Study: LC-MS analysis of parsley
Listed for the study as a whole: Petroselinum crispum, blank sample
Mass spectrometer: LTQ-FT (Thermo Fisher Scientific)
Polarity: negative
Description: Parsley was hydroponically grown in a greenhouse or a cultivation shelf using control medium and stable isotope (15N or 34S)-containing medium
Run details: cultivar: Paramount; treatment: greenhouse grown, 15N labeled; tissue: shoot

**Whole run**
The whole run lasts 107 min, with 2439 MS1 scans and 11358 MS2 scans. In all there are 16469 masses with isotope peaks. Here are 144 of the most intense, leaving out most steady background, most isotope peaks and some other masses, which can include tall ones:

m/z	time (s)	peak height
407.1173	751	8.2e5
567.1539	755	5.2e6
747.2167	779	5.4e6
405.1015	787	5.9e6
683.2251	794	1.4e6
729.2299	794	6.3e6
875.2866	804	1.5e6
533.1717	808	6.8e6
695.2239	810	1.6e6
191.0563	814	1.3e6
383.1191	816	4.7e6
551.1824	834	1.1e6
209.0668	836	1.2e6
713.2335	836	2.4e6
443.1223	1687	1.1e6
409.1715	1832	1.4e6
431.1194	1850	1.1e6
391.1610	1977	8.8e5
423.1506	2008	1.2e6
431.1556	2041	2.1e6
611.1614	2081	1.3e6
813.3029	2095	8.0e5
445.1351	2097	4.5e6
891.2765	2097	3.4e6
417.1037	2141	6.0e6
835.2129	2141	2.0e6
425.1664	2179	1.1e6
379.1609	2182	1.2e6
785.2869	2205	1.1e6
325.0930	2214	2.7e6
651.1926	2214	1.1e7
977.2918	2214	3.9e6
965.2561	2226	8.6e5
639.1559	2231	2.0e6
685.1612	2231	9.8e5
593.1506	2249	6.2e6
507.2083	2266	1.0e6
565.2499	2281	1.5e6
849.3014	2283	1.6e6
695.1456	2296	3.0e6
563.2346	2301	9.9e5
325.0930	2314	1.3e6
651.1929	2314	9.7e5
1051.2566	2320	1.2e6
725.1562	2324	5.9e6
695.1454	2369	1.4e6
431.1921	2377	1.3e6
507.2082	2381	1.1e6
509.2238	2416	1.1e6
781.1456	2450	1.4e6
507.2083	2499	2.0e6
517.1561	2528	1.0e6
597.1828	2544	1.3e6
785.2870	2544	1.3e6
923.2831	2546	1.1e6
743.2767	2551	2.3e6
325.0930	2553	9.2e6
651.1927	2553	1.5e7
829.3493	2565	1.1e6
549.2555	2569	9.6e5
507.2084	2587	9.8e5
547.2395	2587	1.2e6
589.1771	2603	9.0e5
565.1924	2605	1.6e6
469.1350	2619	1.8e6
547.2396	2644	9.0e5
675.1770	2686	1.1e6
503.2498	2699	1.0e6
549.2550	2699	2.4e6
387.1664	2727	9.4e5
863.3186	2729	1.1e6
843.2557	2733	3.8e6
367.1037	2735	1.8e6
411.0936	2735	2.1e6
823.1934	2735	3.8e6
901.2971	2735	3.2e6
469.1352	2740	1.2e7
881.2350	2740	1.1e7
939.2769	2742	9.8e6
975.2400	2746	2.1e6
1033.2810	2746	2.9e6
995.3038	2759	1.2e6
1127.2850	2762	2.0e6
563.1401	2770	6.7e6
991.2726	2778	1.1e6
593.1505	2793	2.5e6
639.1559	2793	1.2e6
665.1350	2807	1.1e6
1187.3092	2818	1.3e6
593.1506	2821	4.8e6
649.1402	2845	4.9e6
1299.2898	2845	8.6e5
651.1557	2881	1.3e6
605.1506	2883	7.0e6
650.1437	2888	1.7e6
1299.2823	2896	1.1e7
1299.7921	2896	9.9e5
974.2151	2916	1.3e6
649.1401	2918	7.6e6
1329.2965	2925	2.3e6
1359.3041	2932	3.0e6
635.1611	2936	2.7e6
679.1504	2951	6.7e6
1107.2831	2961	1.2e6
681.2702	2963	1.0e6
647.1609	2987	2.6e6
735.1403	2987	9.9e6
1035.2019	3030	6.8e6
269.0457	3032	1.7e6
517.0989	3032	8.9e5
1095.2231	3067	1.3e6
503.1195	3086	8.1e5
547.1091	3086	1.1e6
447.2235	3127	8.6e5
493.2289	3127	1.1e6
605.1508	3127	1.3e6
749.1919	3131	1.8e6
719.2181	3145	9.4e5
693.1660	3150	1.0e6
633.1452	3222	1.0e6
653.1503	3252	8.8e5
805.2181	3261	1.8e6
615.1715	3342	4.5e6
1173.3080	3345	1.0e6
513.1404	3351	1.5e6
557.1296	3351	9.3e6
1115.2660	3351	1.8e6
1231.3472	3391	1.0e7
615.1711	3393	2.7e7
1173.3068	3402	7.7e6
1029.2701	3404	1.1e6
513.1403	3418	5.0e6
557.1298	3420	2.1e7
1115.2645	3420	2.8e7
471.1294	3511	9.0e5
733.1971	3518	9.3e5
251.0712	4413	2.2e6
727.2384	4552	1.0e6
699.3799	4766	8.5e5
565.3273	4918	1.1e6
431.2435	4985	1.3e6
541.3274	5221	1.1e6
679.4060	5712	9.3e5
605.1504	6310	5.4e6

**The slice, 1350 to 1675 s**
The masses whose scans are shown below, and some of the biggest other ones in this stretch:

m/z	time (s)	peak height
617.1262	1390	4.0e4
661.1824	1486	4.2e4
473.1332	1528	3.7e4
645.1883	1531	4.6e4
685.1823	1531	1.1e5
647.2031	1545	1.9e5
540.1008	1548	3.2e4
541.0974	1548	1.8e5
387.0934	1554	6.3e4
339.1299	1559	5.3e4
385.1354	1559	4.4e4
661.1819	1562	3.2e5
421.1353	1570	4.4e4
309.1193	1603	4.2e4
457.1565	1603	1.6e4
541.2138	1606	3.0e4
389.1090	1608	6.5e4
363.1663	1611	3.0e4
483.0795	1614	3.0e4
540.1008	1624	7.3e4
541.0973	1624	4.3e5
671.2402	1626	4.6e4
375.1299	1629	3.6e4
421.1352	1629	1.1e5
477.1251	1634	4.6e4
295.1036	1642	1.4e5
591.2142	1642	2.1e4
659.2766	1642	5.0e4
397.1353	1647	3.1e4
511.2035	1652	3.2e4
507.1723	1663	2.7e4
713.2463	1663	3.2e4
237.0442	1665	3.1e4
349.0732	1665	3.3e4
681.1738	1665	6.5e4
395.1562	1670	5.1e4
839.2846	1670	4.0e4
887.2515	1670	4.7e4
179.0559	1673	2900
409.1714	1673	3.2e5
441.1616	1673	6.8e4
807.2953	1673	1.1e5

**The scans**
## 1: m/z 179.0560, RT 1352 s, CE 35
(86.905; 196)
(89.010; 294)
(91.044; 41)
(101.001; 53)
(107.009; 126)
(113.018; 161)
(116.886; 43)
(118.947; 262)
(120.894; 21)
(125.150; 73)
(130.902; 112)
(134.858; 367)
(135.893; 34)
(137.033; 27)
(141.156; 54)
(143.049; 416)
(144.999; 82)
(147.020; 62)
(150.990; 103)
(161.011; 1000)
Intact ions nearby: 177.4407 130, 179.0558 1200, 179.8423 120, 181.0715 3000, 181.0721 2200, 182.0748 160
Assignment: Best ion formula, uncertain: C6H11O6-. Some main peaks are unassigned, so the spectrum may be mixed.

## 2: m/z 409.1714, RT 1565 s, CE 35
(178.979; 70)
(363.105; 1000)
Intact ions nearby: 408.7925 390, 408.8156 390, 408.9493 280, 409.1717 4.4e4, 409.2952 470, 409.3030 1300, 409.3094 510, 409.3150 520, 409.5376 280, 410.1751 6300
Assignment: The ion is C17H29O11-. This scan alone may not settle the call. Some main peaks are unassigned, so the spectrum may be mixed.

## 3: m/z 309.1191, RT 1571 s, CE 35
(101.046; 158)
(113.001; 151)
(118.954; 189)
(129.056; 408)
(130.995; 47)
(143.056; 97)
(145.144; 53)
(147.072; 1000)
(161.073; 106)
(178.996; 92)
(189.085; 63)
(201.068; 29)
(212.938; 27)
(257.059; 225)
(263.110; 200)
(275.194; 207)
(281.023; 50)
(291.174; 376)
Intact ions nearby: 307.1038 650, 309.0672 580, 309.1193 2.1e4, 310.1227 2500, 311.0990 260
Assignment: Best ion formula, uncertain: C12H21O9-. This scan alone may not settle the call. Some main peaks are unassigned, so the spectrum may be mixed.

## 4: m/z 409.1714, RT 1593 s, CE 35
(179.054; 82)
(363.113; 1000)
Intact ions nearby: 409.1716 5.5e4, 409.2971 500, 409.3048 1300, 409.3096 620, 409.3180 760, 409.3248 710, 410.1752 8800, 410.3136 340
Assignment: Best ion formula, uncertain: C17H29O11-. Some main peaks are unassigned, so the spectrum may be mixed.

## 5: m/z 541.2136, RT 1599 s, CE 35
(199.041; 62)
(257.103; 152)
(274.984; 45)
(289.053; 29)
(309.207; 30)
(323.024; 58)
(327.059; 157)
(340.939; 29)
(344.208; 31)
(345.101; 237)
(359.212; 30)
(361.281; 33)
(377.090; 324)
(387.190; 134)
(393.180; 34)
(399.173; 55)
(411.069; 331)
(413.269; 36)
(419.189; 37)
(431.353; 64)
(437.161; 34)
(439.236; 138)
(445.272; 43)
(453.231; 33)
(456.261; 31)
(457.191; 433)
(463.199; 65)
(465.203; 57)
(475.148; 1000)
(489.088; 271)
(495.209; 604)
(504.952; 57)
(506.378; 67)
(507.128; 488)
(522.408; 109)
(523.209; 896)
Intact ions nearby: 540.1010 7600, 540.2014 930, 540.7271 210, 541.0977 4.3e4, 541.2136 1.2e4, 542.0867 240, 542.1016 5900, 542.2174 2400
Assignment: Best ion formula, uncertain: C22H37O15-. This scan alone may not settle the call. The spectrum may be mixed.

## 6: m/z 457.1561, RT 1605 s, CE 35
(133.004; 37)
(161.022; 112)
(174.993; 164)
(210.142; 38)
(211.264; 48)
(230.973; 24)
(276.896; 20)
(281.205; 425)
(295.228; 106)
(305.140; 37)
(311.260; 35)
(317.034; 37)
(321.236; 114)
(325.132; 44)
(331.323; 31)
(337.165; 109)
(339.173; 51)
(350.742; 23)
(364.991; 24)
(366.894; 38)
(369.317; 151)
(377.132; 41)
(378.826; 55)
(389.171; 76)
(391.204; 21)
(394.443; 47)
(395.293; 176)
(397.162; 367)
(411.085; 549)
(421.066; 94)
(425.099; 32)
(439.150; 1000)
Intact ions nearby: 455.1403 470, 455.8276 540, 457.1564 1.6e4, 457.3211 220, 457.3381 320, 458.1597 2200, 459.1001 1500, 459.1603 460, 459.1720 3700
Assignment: Best ion formula, uncertain: C17H29O14-. This scan alone may not settle the call. Some main peaks are unassigned, so the spectrum may be mixed.

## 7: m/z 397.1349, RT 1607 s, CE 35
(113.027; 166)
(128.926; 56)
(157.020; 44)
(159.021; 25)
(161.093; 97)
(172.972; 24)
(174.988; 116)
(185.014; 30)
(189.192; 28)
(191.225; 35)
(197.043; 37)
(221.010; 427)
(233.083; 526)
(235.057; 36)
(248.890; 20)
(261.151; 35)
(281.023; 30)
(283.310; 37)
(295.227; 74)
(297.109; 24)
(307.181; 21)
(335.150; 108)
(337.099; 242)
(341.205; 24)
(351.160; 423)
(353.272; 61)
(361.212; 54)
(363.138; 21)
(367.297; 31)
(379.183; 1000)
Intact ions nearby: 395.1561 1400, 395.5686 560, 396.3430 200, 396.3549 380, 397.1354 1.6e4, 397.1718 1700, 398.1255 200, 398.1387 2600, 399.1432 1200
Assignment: Best ion formula, uncertain: C15H25O12-. Some main peaks are unassigned, so the spectrum may be mixed.

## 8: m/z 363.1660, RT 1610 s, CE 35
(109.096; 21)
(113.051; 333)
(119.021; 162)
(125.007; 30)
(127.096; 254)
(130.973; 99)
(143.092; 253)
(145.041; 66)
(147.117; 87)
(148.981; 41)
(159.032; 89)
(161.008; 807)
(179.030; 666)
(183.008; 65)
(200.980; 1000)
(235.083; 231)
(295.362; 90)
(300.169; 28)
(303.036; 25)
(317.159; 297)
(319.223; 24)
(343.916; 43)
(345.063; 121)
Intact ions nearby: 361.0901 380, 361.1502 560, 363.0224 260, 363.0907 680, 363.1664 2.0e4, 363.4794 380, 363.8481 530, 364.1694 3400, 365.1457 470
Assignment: Best ion formula, uncertain: C16H27O9-. This ion alone may not settle the call. Some main peaks are unassigned, so the spectrum may be mixed.

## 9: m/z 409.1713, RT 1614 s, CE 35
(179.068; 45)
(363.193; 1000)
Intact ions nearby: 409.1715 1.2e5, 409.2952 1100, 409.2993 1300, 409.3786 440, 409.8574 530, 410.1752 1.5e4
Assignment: The ion is C17H29O11-. This scan alone may not settle the call. Some main peaks are unassigned, so the spectrum may be mixed.

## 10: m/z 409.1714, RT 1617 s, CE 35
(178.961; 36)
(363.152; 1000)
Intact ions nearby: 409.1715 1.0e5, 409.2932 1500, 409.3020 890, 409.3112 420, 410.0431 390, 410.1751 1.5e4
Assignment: Best ion formula, uncertain: C17H29O11-. This scan alone may not settle the call. Some main peaks are unassigned, so the spectrum may be mixed.

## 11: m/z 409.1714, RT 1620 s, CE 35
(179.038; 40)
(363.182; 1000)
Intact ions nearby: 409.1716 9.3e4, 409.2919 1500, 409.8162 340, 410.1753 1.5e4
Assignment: The ion is C17H29O11-. This scan alone may not settle the call. Some main peaks are unassigned, so the spectrum may be mixed.

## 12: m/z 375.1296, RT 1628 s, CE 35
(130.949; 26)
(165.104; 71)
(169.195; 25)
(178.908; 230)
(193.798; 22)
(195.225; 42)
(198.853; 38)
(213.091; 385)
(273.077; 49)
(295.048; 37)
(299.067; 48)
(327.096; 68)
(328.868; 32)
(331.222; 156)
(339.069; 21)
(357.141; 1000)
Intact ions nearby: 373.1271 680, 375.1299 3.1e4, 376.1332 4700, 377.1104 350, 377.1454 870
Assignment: Best ion formula, uncertain: C16H23O10-. Some main peaks are unassigned, so the spectrum may be mixed.

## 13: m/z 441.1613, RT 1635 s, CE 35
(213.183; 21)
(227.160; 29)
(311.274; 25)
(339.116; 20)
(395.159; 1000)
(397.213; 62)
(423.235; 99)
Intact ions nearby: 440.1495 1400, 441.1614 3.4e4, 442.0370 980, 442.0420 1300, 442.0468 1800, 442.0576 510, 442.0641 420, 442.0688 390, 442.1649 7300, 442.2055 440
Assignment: Best ion formula, uncertain: C17H29O13-. This scan alone may not settle the call.

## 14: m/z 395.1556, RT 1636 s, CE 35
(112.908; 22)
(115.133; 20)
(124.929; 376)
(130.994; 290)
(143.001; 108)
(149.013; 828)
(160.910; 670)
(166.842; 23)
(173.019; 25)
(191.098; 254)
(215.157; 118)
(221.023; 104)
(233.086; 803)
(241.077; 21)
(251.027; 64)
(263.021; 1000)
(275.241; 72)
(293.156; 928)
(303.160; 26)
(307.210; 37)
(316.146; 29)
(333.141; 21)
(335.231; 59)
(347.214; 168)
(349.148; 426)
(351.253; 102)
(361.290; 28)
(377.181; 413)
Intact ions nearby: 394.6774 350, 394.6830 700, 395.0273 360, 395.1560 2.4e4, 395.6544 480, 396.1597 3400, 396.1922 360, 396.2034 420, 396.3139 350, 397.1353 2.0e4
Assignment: Best ion formula, uncertain: C16H27O11-. This ion alone may not settle the call. Some main peaks are unassigned, so the spectrum may be mixed.

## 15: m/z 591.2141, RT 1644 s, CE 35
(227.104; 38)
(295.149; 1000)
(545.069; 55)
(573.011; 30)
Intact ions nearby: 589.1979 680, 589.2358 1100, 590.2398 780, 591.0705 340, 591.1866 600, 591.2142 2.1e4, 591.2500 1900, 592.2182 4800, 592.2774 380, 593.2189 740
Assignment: Tentative formulas, best first: C35H31N2O7- 0.17.

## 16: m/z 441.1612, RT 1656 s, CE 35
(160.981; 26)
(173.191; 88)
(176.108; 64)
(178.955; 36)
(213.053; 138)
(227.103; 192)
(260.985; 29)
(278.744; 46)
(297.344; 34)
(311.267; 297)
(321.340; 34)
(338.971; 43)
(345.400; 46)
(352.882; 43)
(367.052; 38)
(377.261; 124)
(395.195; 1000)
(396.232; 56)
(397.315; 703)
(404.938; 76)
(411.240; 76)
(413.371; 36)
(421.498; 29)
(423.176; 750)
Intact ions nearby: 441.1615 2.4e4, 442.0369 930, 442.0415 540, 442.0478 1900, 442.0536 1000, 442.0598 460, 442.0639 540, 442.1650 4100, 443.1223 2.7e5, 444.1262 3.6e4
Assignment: Best ion formula, uncertain: C17H29O13-. This scan alone may not settle the call. Some main peaks are unassigned, so the spectrum may be mixed.

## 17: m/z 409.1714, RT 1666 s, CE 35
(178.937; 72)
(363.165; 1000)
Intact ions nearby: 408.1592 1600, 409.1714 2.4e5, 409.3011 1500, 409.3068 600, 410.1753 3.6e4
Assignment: The ion is C17H29O11-. Estimated probability 0.97.
Peaks:
363.165: C16H27O9-

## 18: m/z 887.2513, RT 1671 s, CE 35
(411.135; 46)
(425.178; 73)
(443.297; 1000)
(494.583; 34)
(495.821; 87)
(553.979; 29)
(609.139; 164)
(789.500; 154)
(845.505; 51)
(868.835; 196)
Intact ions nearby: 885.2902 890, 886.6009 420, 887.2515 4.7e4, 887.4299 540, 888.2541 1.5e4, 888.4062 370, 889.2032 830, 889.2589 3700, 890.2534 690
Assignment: Best ion formula, uncertain: C31H51O29-.

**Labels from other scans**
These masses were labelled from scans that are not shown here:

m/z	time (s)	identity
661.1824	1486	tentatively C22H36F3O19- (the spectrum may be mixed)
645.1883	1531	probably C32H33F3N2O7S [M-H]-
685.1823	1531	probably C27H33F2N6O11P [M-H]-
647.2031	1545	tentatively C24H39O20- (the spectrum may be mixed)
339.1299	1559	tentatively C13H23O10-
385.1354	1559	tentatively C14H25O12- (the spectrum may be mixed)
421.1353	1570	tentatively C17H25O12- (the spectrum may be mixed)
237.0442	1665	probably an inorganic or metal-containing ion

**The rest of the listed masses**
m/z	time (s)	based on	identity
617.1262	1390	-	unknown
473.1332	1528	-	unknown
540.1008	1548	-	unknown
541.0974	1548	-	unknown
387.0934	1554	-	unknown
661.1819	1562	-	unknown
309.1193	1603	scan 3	tentatively C12H21O9- (the spectrum may be mixed)
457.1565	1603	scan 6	tentatively C17H29O14- (the spectrum may be mixed)
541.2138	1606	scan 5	tentatively C22H37O15- (the spectrum may be mixed)
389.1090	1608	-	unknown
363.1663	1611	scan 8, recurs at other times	tentatively C16H27O9- (the spectrum may be mixed) (perhaps background, or a peak's tail)
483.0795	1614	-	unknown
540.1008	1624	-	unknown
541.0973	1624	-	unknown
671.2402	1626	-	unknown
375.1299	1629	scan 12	tentatively C16H23O10- (the spectrum may be mixed)
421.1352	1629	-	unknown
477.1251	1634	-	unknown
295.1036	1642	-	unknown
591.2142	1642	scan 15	unknown
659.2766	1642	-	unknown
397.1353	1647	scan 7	tentatively C15H25O12- (the spectrum may be mixed)
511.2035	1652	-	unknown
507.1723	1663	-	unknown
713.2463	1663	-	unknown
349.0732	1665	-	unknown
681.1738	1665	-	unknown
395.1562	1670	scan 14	tentatively C16H27O11- (the spectrum may be mixed)
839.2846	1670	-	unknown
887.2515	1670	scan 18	tentatively C31H51O29-
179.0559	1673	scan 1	tentatively C6H11O6- (the spectrum may be mixed)
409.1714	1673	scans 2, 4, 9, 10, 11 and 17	probably C17H29O11- (the spectrum may be mixed)
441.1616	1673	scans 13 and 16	tentatively C17H29O13-
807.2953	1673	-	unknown